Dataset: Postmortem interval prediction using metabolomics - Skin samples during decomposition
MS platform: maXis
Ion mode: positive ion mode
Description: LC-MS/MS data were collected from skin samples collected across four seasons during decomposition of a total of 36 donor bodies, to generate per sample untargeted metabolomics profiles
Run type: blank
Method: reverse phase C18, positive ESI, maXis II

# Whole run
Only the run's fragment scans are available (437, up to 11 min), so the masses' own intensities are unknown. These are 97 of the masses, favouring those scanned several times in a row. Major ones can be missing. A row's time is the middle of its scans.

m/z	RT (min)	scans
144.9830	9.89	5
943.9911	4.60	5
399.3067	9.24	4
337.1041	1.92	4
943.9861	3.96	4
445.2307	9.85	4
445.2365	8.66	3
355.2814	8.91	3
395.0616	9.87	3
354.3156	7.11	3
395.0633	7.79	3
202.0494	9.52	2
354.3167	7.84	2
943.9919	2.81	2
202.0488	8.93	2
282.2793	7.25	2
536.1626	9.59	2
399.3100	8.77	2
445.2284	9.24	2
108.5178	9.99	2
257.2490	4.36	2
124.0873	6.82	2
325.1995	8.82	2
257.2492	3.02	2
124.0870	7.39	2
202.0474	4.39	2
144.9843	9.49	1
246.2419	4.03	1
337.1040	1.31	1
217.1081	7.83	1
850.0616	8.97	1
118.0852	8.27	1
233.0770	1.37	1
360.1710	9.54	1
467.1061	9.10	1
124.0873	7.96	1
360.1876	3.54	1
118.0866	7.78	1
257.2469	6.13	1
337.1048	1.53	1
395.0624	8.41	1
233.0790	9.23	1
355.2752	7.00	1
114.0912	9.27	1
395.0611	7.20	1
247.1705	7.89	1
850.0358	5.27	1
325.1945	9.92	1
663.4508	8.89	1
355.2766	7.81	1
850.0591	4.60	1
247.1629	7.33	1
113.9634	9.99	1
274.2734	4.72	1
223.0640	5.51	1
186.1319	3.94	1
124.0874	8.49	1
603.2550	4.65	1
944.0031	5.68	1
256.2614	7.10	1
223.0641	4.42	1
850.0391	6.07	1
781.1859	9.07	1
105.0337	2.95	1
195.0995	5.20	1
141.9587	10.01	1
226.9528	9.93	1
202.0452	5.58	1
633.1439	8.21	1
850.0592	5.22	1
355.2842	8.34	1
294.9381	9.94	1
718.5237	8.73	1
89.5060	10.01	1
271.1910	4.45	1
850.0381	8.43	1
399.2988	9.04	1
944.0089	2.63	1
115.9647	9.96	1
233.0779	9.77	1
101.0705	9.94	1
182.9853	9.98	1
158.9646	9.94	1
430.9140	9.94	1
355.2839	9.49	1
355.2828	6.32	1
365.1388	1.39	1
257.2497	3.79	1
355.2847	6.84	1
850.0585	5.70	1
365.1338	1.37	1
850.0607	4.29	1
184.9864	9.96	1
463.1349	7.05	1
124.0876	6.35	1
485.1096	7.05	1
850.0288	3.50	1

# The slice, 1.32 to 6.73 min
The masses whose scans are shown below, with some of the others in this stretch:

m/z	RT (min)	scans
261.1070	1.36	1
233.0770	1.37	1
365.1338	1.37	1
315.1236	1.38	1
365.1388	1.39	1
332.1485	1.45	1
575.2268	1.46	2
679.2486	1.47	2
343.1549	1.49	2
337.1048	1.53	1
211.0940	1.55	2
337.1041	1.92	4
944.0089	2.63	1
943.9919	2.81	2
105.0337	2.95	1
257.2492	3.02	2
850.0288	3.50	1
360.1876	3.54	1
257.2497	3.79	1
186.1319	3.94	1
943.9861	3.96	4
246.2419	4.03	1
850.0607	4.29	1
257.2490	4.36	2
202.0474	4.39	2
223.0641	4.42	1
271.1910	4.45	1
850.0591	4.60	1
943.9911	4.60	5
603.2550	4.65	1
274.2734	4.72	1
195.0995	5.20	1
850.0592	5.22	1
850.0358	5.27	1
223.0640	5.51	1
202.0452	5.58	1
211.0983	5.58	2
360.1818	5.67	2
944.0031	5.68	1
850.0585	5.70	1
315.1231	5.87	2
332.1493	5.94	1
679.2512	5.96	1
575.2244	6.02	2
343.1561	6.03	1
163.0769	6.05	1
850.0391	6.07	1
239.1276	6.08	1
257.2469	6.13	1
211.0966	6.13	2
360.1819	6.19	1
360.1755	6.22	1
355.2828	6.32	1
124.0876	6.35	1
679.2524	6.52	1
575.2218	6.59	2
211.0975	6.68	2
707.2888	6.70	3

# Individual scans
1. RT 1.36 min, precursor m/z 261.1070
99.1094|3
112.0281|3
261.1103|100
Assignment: Likely formula C13H18O4 ([M+Na]+, ion C13H18NaO4+). Another ion of the same compound would help confirm this. Confidence 0.89.

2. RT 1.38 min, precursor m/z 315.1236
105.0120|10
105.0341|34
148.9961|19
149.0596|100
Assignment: [M+H]+ of C18H18O5, probably Diethylene glycol dibenzoate, O=C(OCCOCCOC(=O)c1ccccc1)c1ccccc1. Confidence 0.83.
Chance of each structure for C18H18O5 [M+H]+:
Diethylene glycol dibenzoate, O=C(OCCOCCOC(=O)c1ccccc1)c1ccccc1: 0.83
none of these: 0.17
Peak assignments:
149.0596 C9H9O2+ (*CCOC(=O)c1ccccc1)
105.0341 C7H5O+ benzoyl

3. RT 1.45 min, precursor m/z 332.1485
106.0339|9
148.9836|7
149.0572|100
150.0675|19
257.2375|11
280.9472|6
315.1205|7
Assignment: Ion formula C18H22NO5+; adduct and structure open. This scan alone may not settle the call. Much of the strong signal is not assigned to this ion.

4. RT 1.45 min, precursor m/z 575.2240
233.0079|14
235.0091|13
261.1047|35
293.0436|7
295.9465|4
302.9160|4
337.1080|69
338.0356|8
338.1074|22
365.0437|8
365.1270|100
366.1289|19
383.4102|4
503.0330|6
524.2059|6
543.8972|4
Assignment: Likely formula C31H36O9 ([M+Na]+, ion C31H36NaO9+). This scan alone may not settle the call. Confidence 0.74.
Peak assignments:
365.1270 C18H21O8+
235.0091 C7H7O9+

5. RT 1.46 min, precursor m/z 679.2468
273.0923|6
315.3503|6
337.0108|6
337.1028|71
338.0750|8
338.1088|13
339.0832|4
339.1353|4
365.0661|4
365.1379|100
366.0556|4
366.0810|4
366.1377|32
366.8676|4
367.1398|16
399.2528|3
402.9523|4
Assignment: Ion formula probably C35H35N8O5S+. This scan alone may not settle the call. Confidence 0.64.
Chance of each structure for C35H34N8O5S [M+H]+:
[C-]#[N+]C(=Cc1cc2c(s1)-c1ccc(N(C)CCOC(=O)NCc3ccc(COc4nc(N)nc5nc[nH]c45)cc3)cc1C2(C)C)C(=O)OC: 0.16
COC(=O)C(C#N)=Cc1cc2c(s1)-c1ccc(N(C)CCOC(=O)NCc3ccc(COc4nc(N)nc5nc[nH]c45)cc3)cc1C2(C)C: 0.07
none of these: 0.77

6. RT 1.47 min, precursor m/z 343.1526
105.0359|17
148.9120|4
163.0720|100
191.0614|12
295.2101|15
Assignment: Ion formula C20H23O5+; adduct and structure open. This scan alone may not settle the call. Much of the strong signal is not assigned to this ion.

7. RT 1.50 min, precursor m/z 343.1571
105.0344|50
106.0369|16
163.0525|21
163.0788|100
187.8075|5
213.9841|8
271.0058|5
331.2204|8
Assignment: Ion formula probably C20H23O5+. This scan alone may not settle the call. Much of the strong signal is not assigned to this ion.

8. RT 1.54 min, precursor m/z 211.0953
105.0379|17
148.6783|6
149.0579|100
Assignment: Ion formula C11H15O4+; adduct and structure open. This scan alone may not settle the call. Much of the strong signal is not assigned to this ion.

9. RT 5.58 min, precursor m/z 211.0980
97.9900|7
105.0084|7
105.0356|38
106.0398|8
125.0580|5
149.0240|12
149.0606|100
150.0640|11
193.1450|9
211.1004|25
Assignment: [M+H]+ of C11H14O4, probably 2-(2-Hydroxyethoxy)ethyl benzoate, O=C(OCCOCCO)c1ccccc1. Confidence 0.75. Likely class: Benzene and substituted derivatives. This scan alone may not settle the call.
Chance of each structure for C11H14O4 [M+H]+:
2-(2-Hydroxyethoxy)ethyl benzoate, O=C(OCCOCCO)c1ccccc1: 0.75
none of these: 0.25
Peak assignments:
149.0606 C9H9O2+ (*CCOC(=O)c1ccccc1)
149.0240 C8H5O3+
125.0580 C7H9O2+

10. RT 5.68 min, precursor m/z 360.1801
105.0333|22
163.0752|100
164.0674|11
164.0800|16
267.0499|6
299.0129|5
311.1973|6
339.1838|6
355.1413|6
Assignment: [M+NH4]+ of C20H22O5; probably Di(propylene glycol) dibenzoate, CC(COCC(C)OC(=O)c1ccccc1)OC(=O)c1ccccc1 or a near isomer. This scan alone may not settle the call. Confidence 0.79.
Chance of each structure for C20H22O5 [M+NH4]+:
Di(propylene glycol) dibenzoate, CC(COCC(C)OC(=O)c1ccccc1)OC(=O)c1ccccc1: 0.46
2-(2-benzoyloxypropoxy)propyl benzoate, CC(COC(=O)c1ccccc1)OCC(C)OC(=O)c1ccccc1: 0.19
2-(1-benzoyloxypropan-2-yloxy)propyl benzoate, CC(COC(=O)c1ccccc1)OC(C)COC(=O)c1ccccc1: 0.09
3-(3-benzoyloxypropoxy)propyl benzoate, O=C(OCCCOCCCOC(=O)c1ccccc1)c1ccccc1: 0.08
none of these: 0.18
Peak assignments:
163.0752 C10H11O2+
105.0333 C7H5O+

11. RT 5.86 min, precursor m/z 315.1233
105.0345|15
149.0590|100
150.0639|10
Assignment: [M+H]+ of C18H18O5, probably Diethylene glycol dibenzoate, O=C(OCCOCCOC(=O)c1ccccc1)c1ccccc1. Confidence 0.89.
Chance of each structure for C18H18O5 [M+H]+:
Diethylene glycol dibenzoate, O=C(OCCOCCOC(=O)c1ccccc1)c1ccccc1: 0.89
none of these: 0.11
Peak assignments:
149.0590 C9H9O2+ (*CCOC(=O)c1ccccc1)
105.0345 C7H5O+ benzoyl

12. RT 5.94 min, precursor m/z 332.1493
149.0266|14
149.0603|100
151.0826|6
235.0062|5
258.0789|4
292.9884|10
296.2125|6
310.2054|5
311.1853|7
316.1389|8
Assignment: Ion formula probably C18H22NO5+. Confidence 0.52.
Peak assignments:
149.0603 C9H9O2+

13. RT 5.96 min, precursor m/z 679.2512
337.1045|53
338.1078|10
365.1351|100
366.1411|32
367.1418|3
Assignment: Formula candidates: C40H39O10+ 0.14.

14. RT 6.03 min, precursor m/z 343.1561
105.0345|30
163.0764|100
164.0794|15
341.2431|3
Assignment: Tentatively Di(propylene glycol) dibenzoate, CC(COCC(C)OC(=O)c1ccccc1)OC(=O)c1ccccc1 or a related isomer (C20H22O5, [M+H]+). This scan alone may not settle the call. Confidence 0.68.
Chance of each structure for C20H22O5 [M+H]+:
Di(propylene glycol) dibenzoate, CC(COCC(C)OC(=O)c1ccccc1)OC(=O)c1ccccc1: 0.44
2-(2-benzoyloxypropoxy)propyl benzoate, CC(COC(=O)c1ccccc1)OCC(C)OC(=O)c1ccccc1: 0.04
none of these: 0.52
Peak assignments:
163.0764 C10H11O2+
105.0345 C7H5O+

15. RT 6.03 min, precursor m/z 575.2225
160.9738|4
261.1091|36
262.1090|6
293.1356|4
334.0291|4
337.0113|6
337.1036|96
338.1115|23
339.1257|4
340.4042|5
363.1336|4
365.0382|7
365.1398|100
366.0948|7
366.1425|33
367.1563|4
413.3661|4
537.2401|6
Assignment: Likely formula C31H36O9 ([M+Na]+, ion C31H36NaO9+). Confidence 0.77.
Peak assignments:
363.1336 C24H20NaO2+
339.1257 C20H19O5+
261.1091 C13H18NaO4+

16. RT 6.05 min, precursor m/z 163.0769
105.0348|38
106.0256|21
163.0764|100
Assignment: Likely formula C10H10O2 ([M+H]+, ion C10H11O2+). This scan alone may not settle the call. Confidence 0.73.
Chance of each structure for C10H10O2 [M+H]+:
Allyl benzoate, C=CCOC(=O)c1ccccc1: 0.25
Benzoylacetone, CC(=O)CC(=O)c1ccccc1: 0.17
cyclopropyl benzoate, O=C(OC1CC1)c1ccccc1: 0.03
none of these: 0.55
Peak assignments:
163.0764 precursor
105.0348 C7H5O+

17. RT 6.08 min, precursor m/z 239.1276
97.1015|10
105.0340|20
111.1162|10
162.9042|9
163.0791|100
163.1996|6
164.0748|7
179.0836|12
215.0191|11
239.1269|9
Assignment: Ion formula C13H19O4+; adduct and structure open. This scan alone may not settle the call. Much of the strong signal is not assigned to this ion.

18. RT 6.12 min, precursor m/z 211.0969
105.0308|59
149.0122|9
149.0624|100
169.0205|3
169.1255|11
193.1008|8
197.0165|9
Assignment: Ion formula probably C11H15O4+. Much of the strong signal is not assigned to this ion.

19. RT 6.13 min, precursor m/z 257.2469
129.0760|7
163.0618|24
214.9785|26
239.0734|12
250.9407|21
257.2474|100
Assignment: Ion formula probably C16H33O2+.

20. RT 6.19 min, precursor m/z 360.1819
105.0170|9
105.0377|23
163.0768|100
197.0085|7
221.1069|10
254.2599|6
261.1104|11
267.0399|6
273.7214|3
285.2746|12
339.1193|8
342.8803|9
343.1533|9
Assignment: [M+NH4]+ of C20H22O5; probably Di(propylene glycol) dibenzoate, CC(COCC(C)OC(=O)c1ccccc1)OC(=O)c1ccccc1 or a near isomer. This scan alone may not settle the call. Confidence 0.79.
Chance of each structure for C20H22O5 [M+NH4]+:
Di(propylene glycol) dibenzoate, CC(COCC(C)OC(=O)c1ccccc1)OC(=O)c1ccccc1: 0.46
2-(2-benzoyloxypropoxy)propyl benzoate, CC(COC(=O)c1ccccc1)OCC(C)OC(=O)c1ccccc1: 0.19
2-(1-benzoyloxypropan-2-yloxy)propyl benzoate, CC(COC(=O)c1ccccc1)OC(C)COC(=O)c1ccccc1: 0.09
3-(3-benzoyloxypropoxy)propyl benzoate, O=C(OCCCOCCCOC(=O)c1ccccc1)c1ccccc1: 0.08
none of these: 0.18
Peak assignments:
343.1533 C20H23O5+
261.1104 C15H17O4+
163.0768 C10H11O2+
105.0170 C3H5O4+

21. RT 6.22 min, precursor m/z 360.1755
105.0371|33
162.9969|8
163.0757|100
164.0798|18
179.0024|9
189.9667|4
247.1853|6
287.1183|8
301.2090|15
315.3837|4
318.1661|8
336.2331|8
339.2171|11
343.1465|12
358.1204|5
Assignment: [M+NH4]+ of C20H22O5; probably Di(propylene glycol) dibenzoate, CC(COCC(C)OC(=O)c1ccccc1)OC(=O)c1ccccc1 or a near isomer. Confidence 0.75. Likely class: Benzene and substituted derivatives. This scan alone may not settle the call.
Chance of each structure for C20H22O5 [M+NH4]+:
Di(propylene glycol) dibenzoate, CC(COCC(C)OC(=O)c1ccccc1)OC(=O)c1ccccc1: 0.42
2-(2-benzoyloxypropoxy)propyl benzoate, CC(COC(=O)c1ccccc1)OCC(C)OC(=O)c1ccccc1: 0.17
2-(1-benzoyloxypropan-2-yloxy)propyl benzoate, CC(COC(=O)c1ccccc1)OC(C)COC(=O)c1ccccc1: 0.09
3-(3-benzoyloxypropoxy)propyl benzoate, O=C(OCCCOCCCOC(=O)c1ccccc1)c1ccccc1: 0.07
none of these: 0.25
Peak assignments:
163.0757 C10H11O2+

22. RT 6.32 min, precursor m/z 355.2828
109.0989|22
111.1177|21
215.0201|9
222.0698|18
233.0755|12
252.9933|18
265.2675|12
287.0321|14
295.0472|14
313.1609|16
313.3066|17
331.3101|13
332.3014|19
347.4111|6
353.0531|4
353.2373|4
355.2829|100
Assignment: Ion formula C21H39O4+; adduct and structure open. This scan alone may not settle the call. Much of the strong signal is not assigned to this ion.

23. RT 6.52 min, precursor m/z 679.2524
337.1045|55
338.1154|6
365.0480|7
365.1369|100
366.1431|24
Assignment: Formula candidates: C40H39O10+ 0.19; C33H43O15+ 0.13.

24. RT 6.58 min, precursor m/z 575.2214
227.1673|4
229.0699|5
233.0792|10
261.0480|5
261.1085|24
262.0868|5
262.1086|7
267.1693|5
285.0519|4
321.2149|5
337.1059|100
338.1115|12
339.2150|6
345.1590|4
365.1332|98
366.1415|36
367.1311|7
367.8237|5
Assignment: Likely formula C31H36O9 ([M+Na]+, ion C31H36NaO9+). Confidence 0.77.
Peak assignments:
367.1311 C23H20NaO3+
365.1332 C20H22NaO5+
267.1693 C17H24NaO+
261.1085 C13H18NaO4+

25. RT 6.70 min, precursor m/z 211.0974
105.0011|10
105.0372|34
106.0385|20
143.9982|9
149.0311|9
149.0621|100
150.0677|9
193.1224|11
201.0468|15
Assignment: Ion formula probably C11H15O4+. This scan alone may not settle the call. Much of the strong signal is not assigned to this ion.

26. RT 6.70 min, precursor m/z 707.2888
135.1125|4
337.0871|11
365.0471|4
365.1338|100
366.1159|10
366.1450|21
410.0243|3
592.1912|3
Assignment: No annotation.

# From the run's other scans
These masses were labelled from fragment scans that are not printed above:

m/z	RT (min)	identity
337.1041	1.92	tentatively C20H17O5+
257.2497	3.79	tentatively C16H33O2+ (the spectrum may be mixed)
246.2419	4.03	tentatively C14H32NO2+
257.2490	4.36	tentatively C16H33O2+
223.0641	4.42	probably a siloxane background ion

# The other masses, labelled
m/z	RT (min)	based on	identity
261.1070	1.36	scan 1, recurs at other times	probably C13H18O4 [M+Na]+ (perhaps background, or a peak's tail)
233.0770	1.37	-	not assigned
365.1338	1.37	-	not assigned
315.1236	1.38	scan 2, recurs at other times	likely Diethylene glycol dibenzoate, C18H18O5 [M+H]+, usually a lab contaminant (perhaps background, or a peak's tail)
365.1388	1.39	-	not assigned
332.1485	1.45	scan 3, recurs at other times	probably C18H22NO5+ (the spectrum may be mixed) (perhaps background, or a peak's tail)
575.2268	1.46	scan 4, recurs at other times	probably C31H36O9 [M+Na]+ (perhaps background, or a peak's tail)
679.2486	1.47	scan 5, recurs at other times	tentatively C35H35N8O5S+ (perhaps background, or a peak's tail)
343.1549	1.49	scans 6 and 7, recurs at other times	probably C20H23O5+ (the spectrum may be mixed) (perhaps background, or a peak's tail)
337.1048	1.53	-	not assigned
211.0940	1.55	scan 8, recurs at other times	probably C11H15O4+ (the spectrum may be mixed) (perhaps background, or a peak's tail)
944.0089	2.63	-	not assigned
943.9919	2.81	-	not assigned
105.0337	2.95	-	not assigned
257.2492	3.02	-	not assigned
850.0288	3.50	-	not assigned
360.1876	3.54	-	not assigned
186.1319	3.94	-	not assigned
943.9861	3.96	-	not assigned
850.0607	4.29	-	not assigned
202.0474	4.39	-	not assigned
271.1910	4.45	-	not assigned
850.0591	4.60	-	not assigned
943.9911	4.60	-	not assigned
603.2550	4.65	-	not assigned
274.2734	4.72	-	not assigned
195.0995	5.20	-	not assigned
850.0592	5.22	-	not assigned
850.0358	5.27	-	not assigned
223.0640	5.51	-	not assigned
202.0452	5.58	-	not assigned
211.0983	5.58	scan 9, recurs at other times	likely 2-(2-Hydroxyethoxy)ethyl benzoate, C11H14O4 [M+H]+, usually a lab contaminant (perhaps background, or a peak's tail)
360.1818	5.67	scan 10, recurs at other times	likely Di(propylene glycol) dibenzoate or an isomer, C20H22O5 [M+NH4]+, usually a lab contaminant (perhaps background, or a peak's tail)
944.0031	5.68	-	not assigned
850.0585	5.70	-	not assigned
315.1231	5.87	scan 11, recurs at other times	likely Diethylene glycol dibenzoate, C18H18O5 [M+H]+, usually a lab contaminant (perhaps background, or a peak's tail)
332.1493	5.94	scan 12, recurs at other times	tentatively C18H22NO5+ (perhaps background, or a peak's tail)
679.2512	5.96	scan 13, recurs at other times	not assigned (perhaps background, or a peak's tail)
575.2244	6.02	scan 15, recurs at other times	probably C31H36O9 [M+Na]+ (perhaps background, or a peak's tail)
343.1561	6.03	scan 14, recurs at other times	tentatively Di(propylene glycol) dibenzoate or an isomer, C20H22O5 [M+H]+, usually a lab contaminant (perhaps background, or a peak's tail)
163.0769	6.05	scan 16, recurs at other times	probably C10H10O2 [M+H]+ (perhaps background, or a peak's tail)
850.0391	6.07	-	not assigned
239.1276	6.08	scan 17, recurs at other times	probably C13H19O4+ (the spectrum may be mixed) (perhaps background, or a peak's tail)
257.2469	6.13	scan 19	tentatively C16H33O2+
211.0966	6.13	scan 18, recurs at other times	tentatively C11H15O4+ (the spectrum may be mixed) (perhaps background, or a peak's tail)
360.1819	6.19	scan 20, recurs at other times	likely Di(propylene glycol) dibenzoate or an isomer, C20H22O5 [M+NH4]+, usually a lab contaminant (perhaps background, or a peak's tail)
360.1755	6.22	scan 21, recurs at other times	likely Di(propylene glycol) dibenzoate or an isomer, C20H22O5 [M+NH4]+, usually a lab contaminant (perhaps background, or a peak's tail)
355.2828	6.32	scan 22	probably C21H39O4+ (the spectrum may be mixed)
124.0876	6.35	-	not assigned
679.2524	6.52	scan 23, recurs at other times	not assigned (perhaps background, or a peak's tail)
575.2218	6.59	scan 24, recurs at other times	probably C31H36O9 [M+Na]+ (perhaps background, or a peak's tail)
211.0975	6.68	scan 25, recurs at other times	tentatively C11H15O4+ (the spectrum may be mixed) (perhaps background, or a peak's tail)
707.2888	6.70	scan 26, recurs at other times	not assigned (perhaps background, or a peak's tail)